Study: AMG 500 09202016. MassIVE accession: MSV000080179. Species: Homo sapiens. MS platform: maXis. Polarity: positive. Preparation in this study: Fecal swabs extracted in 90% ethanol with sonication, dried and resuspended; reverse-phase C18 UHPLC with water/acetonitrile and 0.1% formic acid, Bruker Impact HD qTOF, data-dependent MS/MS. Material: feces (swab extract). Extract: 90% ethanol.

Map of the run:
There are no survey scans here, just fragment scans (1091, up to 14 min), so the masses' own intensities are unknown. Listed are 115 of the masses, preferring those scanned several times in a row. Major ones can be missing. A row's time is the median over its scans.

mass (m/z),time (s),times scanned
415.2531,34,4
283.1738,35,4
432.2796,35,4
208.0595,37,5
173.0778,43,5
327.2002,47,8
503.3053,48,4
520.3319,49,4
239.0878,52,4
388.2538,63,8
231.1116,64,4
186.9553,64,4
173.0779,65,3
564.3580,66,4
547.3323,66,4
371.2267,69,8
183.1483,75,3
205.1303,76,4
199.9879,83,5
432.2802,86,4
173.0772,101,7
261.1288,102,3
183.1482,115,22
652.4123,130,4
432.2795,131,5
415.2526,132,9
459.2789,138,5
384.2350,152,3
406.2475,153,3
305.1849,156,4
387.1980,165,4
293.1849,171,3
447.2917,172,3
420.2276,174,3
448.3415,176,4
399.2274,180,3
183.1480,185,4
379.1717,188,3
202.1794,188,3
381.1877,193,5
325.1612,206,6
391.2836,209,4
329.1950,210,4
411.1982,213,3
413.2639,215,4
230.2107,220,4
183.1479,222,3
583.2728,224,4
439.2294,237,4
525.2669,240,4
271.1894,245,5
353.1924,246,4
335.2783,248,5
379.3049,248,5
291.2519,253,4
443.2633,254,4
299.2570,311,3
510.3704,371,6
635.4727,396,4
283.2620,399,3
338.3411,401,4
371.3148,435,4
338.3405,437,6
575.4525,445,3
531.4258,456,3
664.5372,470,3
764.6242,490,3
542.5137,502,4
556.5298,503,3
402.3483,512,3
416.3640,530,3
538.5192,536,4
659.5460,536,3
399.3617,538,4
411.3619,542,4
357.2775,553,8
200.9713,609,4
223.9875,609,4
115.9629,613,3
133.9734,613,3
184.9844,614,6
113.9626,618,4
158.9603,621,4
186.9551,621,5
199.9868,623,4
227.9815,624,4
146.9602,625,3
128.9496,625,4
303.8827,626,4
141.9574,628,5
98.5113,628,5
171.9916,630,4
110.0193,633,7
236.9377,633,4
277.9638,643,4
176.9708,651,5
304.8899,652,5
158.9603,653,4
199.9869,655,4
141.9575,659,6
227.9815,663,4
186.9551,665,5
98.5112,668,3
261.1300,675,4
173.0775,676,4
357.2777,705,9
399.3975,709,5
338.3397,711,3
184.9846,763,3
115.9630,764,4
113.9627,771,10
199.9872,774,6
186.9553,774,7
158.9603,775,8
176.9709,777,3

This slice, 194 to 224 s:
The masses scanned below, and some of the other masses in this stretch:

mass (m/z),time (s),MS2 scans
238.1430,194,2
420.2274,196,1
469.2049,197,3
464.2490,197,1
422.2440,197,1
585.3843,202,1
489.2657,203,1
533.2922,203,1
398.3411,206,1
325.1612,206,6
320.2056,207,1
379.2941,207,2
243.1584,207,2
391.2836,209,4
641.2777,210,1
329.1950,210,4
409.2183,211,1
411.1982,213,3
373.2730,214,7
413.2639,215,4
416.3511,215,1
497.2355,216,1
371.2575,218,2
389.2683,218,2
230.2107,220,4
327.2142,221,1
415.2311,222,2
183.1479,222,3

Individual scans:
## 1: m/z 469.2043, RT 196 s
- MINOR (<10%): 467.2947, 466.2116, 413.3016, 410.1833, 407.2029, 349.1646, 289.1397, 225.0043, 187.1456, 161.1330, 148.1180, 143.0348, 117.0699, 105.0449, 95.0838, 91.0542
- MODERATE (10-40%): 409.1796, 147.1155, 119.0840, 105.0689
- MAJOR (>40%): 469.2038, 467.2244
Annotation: Ion C21H34NaO10+, likely [M+Na]+ of C21H34O10; structure open. This ion alone may not settle the call.
Peaks:
- m/z 91.0542 C7H7+
- m/z 95.0838 C7H11+
- m/z 105.0689 C8H9+
- m/z 119.0840 C9H11+
- m/z 147.1155 C11H15+
- m/z 187.1456 C14H19+
- m/z 289.1397 C15H22NaO4+
- m/z 407.2029 C20H32NaO7+ loss of CH2O3
- m/z 409.1796 C19H30NaO8+ loss of C2H4O2
- m/z 469.2038 precursor

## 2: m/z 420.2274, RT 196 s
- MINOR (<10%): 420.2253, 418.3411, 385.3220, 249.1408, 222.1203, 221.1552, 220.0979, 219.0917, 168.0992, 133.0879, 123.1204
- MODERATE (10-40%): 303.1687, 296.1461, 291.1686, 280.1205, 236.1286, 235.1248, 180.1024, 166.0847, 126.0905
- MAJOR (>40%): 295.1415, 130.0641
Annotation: Low-mass fragments fit 130.0641 C9H8N+. Commonly read as 130.0641 (indole methylene), though other structures fit.

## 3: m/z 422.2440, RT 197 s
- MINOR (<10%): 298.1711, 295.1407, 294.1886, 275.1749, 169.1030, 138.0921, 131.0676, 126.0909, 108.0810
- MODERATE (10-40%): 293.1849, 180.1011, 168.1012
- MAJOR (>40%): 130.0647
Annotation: Ion C25H32N3O3+, likely [M+H]+ of C25H31N3O3; structure open.
Peaks:
- m/z 108.0810 C7H10N+
- m/z 130.0647 C9H8N+
- m/z 168.1012 C9H14NO2+
- m/z 180.1011 C10H14NO2+
- m/z 293.1849 C16H25N2O3+
- m/z 295.1407 C18H19N2O2+

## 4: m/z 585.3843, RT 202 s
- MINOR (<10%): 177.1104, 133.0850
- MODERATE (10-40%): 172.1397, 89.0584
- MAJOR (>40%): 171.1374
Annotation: [M+H]+ of C28H56O12; best candidate, uncertain: CCCCCCCC(=O)OCCOCCOCCOCCOCCOCCOCCOCCOCCOCCO.
Peaks:
- m/z 89.0584 C4H9O2+
- m/z 133.0850 C6H13O3+
- m/z 171.1374 C10H19O2+
- m/z 177.1104 C8H17O4+
Possible structures for C28H56O12 [M+H]+ (probability):
- CCCCCCCC(=O)OCCOCCOCCOCCOCCOCCOCCOCCOCCOCCO 0.55
- CCCCC(CC)C(=O)OCCOCCOCCOCCOCCOCCOCCOCCOCCOCCO 0.11
- something else 0.34

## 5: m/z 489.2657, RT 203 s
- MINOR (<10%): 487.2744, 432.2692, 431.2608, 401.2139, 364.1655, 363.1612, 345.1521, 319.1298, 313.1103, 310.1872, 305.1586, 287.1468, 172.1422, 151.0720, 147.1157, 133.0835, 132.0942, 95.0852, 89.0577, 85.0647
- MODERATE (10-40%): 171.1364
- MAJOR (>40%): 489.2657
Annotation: Ion formula probably C22H42NaO10+.
Peaks:
- m/z 85.0647 C5H9O+
- m/z 95.0852 C7H11+
- m/z 147.1157 C11H15+
- m/z 151.0720 C7H12NaO2+
- m/z 171.1364 C10H19O2+
- m/z 287.1468 C14H23O6+
- m/z 305.1586 C14H25O7+
- m/z 313.1103 C11H21O10+
- m/z 489.2657 precursor

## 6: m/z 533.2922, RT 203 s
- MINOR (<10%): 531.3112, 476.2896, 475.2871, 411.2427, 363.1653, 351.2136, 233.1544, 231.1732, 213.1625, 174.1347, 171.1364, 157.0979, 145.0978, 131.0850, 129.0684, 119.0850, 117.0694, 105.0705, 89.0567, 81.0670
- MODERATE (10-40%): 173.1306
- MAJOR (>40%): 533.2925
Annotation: Ion C24H46NaO11+, likely [M+Na]+ of C24H46O11; structure open. A better scan would help confirm this.
Peaks:
- m/z 117.0694 C9H9+
- m/z 119.0850 C9H11+
- m/z 129.0684 C10H9+
- m/z 131.0850 C10H11+
- m/z 171.1364 C10H19O2+
- m/z 173.1306 C13H17+
- m/z 213.1625 C16H21+
- m/z 231.1732 C16H23O+
- m/z 351.2136 C18H32NaO5+
- m/z 533.2925 precursor
Possible structures for C24H46O11 [M+Na]+ (probability):
- CCCCCCCC(=O)OCCOCCOCCOCCOCCOCCOCCOCC(=O)O 0.34
- CCCCC(CC)C(=O)OCCOCCOCCOCCOCCOCCOCCOCC(=O)O 0.22
- something else 0.44

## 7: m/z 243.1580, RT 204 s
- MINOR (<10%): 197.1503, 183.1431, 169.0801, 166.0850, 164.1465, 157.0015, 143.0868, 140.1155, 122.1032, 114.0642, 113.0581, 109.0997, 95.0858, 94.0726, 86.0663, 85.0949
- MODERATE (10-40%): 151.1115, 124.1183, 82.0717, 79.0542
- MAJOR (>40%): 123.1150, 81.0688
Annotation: Ion C13H23O4+, likely [M+H]+ of C13H22O4; structure open. A better scan would help confirm this.
Peaks:
- m/z 79.0542 C6H7+
- m/z 81.0688 C6H9+
- m/z 95.0858 C7H11+
- m/z 109.0997 C8H13+
- m/z 113.0581 C6H9O2+
- m/z 123.1150 C9H15+
- m/z 151.1115 C10H15O+ loss of C3H8O3

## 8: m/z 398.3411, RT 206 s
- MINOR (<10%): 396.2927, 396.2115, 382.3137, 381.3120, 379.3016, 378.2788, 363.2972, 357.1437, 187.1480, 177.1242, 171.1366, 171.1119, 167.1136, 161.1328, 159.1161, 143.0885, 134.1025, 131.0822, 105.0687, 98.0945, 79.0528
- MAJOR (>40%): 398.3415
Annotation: [M+H]+ of C27H43NO; best candidate, uncertain: Solanidine, CC1CCC2C(C)C3C(CC4C5CC=C6CC(O)CCC6(C)C5CCC43C)N2C1.

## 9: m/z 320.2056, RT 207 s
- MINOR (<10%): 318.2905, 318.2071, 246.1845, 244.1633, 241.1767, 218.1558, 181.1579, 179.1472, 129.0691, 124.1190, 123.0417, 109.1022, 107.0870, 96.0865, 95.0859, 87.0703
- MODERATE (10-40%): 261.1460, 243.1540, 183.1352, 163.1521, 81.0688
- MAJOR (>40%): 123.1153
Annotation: Ion formula probably C15H30NO6+. A better scan would help confirm this.
Peaks:
- m/z 81.0688 C6H9+
- m/z 123.1153 C9H15+
- m/z 241.1767 C14H25O3+ loss of CH5NO3

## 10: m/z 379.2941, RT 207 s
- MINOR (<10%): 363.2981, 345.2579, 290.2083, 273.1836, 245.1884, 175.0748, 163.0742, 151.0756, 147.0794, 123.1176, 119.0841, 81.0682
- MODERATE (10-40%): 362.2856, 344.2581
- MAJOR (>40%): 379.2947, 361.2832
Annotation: Ion C22H39N2O3+, likely [M+H]+ of C22H38N2O3; structure open.
Peaks:
- m/z 147.0794 C10H11O+
- m/z 361.2832 C22H37N2O2+ loss of H2O
- m/z 379.2947 precursor

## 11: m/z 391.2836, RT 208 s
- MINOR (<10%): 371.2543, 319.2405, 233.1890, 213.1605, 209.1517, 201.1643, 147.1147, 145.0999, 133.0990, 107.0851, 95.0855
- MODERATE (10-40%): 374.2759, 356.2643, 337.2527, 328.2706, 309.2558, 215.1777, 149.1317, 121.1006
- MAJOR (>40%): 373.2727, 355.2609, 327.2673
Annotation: [M+H]+ of C24H38O4. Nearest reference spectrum 12-Ketolithocholic acid, C1C(=O)C2(C)C(C(C)CCC(=O)O)CCC2C2CCC3CC(O)CCC3(C)C12; the fit is partial, so an isomer is as likely. Belongs to Lipids and lipid-like molecules / Steroids and steroid derivatives.
Peaks:
- m/z 95.0855 C7H11+
- m/z 107.0851 C8H11+
- m/z 121.1006 C9H13+
- m/z 145.0999 C11H13+
- m/z 147.1147 C11H15+
- m/z 149.1317 C11H17+
- m/z 215.1777 C16H23+
- m/z 309.2558 C23H33+
- m/z 319.2405 C24H31+
- m/z 327.2673 C23H35O+ loss of CH2O2 + H2O
- m/z 355.2609 C24H35O2+ loss of 2 H2O
- m/z 373.2727 C24H37O3+ loss of H2O

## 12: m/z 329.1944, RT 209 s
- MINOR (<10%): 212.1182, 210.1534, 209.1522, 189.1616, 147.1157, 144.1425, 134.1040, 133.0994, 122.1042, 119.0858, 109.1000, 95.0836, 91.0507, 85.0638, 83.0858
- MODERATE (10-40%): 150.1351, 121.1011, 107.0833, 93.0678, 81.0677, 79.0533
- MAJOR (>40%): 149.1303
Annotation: Ion C17H29O6+, likely [M+H]+ of C17H28O6; structure open. Likely class: Carboxylic acids and derivatives.
Peaks:
- m/z 79.0533 C6H7+
- m/z 83.0858 C6H11+
- m/z 85.0638 C5H9O+
- m/z 109.1000 C8H13+
- m/z 121.1011 C9H13+
- m/z 133.0994 C10H13+
- m/z 147.1157 C11H15+
- m/z 149.1303 C11H17+
- m/z 189.1616 C14H21+
- m/z 209.1522 C13H21O2+

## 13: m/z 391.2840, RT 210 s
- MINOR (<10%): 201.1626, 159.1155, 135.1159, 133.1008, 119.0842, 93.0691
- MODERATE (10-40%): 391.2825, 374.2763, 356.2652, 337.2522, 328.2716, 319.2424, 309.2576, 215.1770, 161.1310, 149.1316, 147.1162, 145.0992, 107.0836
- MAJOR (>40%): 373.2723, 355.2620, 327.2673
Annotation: The ion is C24H39O4+. Likely class: Steroids and steroid derivatives.
Peaks:
- m/z 93.0691 C7H9+
- m/z 119.0842 C9H11+
- m/z 133.1008 C10H13+
- m/z 135.1159 C10H15+
- m/z 145.0992 C11H13+
- m/z 147.1162 C11H15+
- m/z 149.1316 C11H17+
- m/z 159.1155 C12H15+
- m/z 161.1310 C12H17+
- m/z 201.1626 C15H21+
- m/z 215.1770 C16H23+
- m/z 327.2673 C23H35O+ loss of CH2O2 + H2O
- m/z 337.2522 C24H33O+ loss of 3 H2O
- m/z 355.2620 C24H35O2+ loss of 2 H2O
- m/z 373.2723 C24H37O3+ loss of H2O
- m/z 391.2825 precursor

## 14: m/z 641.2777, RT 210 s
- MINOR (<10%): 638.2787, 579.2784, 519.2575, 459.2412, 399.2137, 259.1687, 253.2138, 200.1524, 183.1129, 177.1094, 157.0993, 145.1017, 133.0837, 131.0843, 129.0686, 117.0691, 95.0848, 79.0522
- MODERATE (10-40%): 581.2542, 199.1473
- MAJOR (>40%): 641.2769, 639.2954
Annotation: Mass differences fit C2H4O2 to 581.2542. Low-mass fragments fit 157.0993 C12H13+, 131.0843 C10H11+, 129.0686 C10H9+, 117.0691 C9H9+, 95.0848 C7H11+.

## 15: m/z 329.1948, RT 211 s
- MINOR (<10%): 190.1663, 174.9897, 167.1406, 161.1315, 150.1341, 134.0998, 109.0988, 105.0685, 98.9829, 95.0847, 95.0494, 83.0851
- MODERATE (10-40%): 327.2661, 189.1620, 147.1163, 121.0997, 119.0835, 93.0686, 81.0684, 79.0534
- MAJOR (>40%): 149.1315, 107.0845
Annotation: Ion C17H29O6+, likely [M+H]+ of C17H28O6; structure open.
Peaks:
- m/z 79.0534 C6H7+
- m/z 81.0684 C6H9+
- m/z 83.0851 C6H11+
- m/z 93.0686 C7H9+
- m/z 95.0494 C6H7O+
- m/z 95.0847 C7H11+
- m/z 105.0685 C8H9+
- m/z 107.0845 C8H11+
- m/z 121.0997 C9H13+
- m/z 147.1163 C11H15+
- m/z 149.1315 C11H17+
- m/z 161.1315 C12H17+
- m/z 189.1620 C14H21+

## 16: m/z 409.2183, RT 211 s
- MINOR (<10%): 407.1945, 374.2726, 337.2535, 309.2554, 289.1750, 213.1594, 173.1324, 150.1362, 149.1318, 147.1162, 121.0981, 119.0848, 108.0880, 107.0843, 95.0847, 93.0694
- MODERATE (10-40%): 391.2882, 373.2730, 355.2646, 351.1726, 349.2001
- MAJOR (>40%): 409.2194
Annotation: Ion formula probably C20H34NaO7+. A better scan would help confirm this.

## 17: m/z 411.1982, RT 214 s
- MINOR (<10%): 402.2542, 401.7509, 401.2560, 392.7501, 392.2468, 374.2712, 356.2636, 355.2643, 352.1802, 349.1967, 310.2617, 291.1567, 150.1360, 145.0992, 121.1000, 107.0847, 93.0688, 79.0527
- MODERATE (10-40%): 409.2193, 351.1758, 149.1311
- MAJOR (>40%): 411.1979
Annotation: Ion C19H32NaO8+, likely [M+Na]+ of C19H32O8; structure open. Likely class: Carboxylic acids and derivatives.
Peaks:
- m/z 79.0527 C6H7+
- m/z 93.0688 C7H9+
- m/z 107.0847 C8H11+
- m/z 121.1000 C9H13+
- m/z 145.0992 C11H13+
- m/z 149.1311 C11H17+
- m/z 291.1567 C17H23O4+
- m/z 349.1967 C18H30NaO5+ loss of CH2O3
- m/z 351.1758 C17H28NaO6+ loss of C2H4O2
- m/z 411.1979 precursor

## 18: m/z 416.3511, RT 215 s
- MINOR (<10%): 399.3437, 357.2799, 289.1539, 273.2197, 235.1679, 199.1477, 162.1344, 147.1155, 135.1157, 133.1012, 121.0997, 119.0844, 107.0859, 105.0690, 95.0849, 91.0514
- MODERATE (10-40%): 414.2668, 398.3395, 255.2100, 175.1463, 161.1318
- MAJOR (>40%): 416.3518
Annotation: Likely Tomatidine, CC1CCC2(NC1)OC1CC3C4CCC5CC(O)CCC5(C)C4CCC3(C)C1C2C or a close isomer (C27H45NO2, [M+H]+). Likely class: Steroids and steroid derivatives.
Peaks:
- m/z 95.0849 C7H11+
- m/z 105.0690 C8H9+
- m/z 119.0844 C9H11+
- m/z 121.0997 C9H13+
- m/z 133.1012 C10H13+
- m/z 135.1157 C10H15+
- m/z 147.1155 C11H15+
- m/z 161.1318 C12H17+
- m/z 175.1463 C13H19+
- m/z 199.1477 C15H19+
- m/z 235.1679 C15H23O2+
- m/z 255.2100 C19H27+
- m/z 273.2197 C19H29O+
- m/z 398.3395 C27H44NO+ loss of H2O
- m/z 416.3518 precursor
Possible structures for C27H45NO2 [M+H]+ (probability):
- Tomatidine, CC1CCC2(NC1)OC1CC3C4CCC5CC(O)CCC5(C)C4CCC3(C)C1C2C 0.45
- CC1=C(CCC(C)CN)OC2CC3C4CCC5CC(O)CCC5(C)C4CCC3(C)C12 0.06
- something else 0.49

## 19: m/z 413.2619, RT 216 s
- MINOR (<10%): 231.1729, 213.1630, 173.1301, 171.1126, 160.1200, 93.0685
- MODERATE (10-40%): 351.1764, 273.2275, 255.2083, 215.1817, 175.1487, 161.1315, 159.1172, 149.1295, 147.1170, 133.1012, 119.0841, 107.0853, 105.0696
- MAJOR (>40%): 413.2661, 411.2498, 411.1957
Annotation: Low-mass fragments fit 161.1315 C12H17+, 133.1012 C10H13+, 119.0841 C9H11+, 107.0853 C8H11+, 105.0696 C8H9+, 93.0685 C7H9+.

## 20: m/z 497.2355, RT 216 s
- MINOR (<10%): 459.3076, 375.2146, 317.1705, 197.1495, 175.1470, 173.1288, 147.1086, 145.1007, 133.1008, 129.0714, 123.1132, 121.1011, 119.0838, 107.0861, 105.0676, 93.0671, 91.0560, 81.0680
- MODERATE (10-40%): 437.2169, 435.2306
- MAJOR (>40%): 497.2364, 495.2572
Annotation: Low-mass fragments fit 145.1007 C11H13+, 133.1008 C10H13+, 121.1011 C9H13+.

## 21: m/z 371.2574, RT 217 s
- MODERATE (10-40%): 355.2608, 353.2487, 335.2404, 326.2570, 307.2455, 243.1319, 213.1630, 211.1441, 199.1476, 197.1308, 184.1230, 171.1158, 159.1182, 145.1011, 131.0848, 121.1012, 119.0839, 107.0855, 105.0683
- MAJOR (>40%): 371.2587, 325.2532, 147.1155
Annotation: Low-mass fragments fit 171.1158 C13H15+, 147.1155 C11H15+, 145.1011 C11H13+, 131.0848 C10H11+, 121.1012 C9H13+, 119.0839 C9H11+, 107.0855 C8H11+, 105.0683 C8H9+.

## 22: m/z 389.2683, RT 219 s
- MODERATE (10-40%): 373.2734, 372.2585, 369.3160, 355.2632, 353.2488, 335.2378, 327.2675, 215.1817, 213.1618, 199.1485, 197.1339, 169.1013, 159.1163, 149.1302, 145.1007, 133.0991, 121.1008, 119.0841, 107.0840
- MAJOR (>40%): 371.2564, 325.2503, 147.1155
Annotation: Ion formula probably C24H37O4+.
Peaks:
- m/z 107.0840 C8H11+
- m/z 119.0841 C9H11+
- m/z 121.1008 C9H13+
- m/z 133.0991 C10H13+
- m/z 145.1007 C11H13+
- m/z 147.1155 C11H15+
- m/z 159.1163 C12H15+
- m/z 213.1618 C16H21+
- m/z 325.2503 C23H33O+ loss of CH2O2 + H2O
- m/z 327.2675 C23H35O+ loss of CH2O3
- m/z 371.2564 C24H35O3+ loss of H2O
Possible structures for C24H36O4 [M+H]+ (probability):
- 3,12-Diketocholanic acid, CC(CCC(=O)O)C1CCC2C3CCC4CC(=O)CCC4(C)C3CC(=O)C12C 0.17
- something else 0.83

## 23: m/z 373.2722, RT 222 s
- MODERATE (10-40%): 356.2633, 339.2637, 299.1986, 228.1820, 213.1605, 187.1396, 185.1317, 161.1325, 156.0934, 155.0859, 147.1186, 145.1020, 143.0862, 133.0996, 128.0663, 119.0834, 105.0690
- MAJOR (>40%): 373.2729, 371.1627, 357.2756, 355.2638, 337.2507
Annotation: This mass peaks at the same time as that of scan 11, and together they fit one molecule, C24H38O4, as [M+H]+ there and [M+H-H2O]+ here. The ion is then C24H37O3+.

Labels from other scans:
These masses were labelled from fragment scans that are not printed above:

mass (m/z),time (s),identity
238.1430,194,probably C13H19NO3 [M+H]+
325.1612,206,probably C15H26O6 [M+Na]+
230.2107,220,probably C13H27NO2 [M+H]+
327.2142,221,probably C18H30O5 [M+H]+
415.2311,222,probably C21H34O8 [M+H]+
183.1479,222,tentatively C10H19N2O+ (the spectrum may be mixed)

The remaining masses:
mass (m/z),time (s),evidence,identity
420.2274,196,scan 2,unknown
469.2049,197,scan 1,probably C21H34O10 [M+Na]+
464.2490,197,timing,probably [M+NH4]+ of the molecule that gives 469.2049 (C21H34O10)
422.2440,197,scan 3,probably C25H31N3O3 [M+H]+
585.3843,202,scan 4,"tentatively CCCCCCCC(=O)OCCOCCOCCOCCOCCOCCOCCOCCOCCOCCO, C28H56O12 [M+H]+, usually a lab contaminant"
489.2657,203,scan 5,tentatively C22H42NaO10+
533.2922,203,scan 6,probably C24H46O11 [M+Na]+
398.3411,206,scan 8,"tentatively Solanidine, C27H43NO [M+H]+"
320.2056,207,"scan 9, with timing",probably [M+NH4]+ of the molecule that gives 325.1612 (C15H26O6)
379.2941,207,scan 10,probably C22H38N2O3 [M+H]+
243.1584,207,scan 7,probably C13H22O4 [M+H]+
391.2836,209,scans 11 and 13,"tentatively 12-Ketolithocholic acid or an isomer, C24H38O4 [M+H]+"
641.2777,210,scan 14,unknown
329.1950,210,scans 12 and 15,probably C17H28O6 [M+H]+
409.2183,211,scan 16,tentatively C20H34NaO7+
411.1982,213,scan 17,probably C19H32O8 [M+Na]+
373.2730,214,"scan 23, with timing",probably [M+H-H2O]+ of the molecule that gives 391.2836 (tentatively 12-Ketolithocholic acid or an isomer)
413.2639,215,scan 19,unknown
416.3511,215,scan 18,"likely Tomatidine or an isomer, C27H45NO2 [M+H]+"
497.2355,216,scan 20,unknown
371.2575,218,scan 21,unknown
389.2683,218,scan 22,tentatively C24H37O4+

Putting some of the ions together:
- At 197 s, 2 masses probably come from one molecule, C21H34O10: 469.2049 [M+Na]+ and 464.2490 [M+NH4]+.
- At 206 s, 2 masses probably come from one molecule, C15H26O6: 325.1612 [M+Na]+ and 320.2056 [M+NH4]+.
- At 209 s, 2 masses probably come from one molecule, tentatively 12-Ketolithocholic acid or an isomer (C24H38O4): 391.2836 [M+H]+ and 373.2730 [M+H-H2O]+.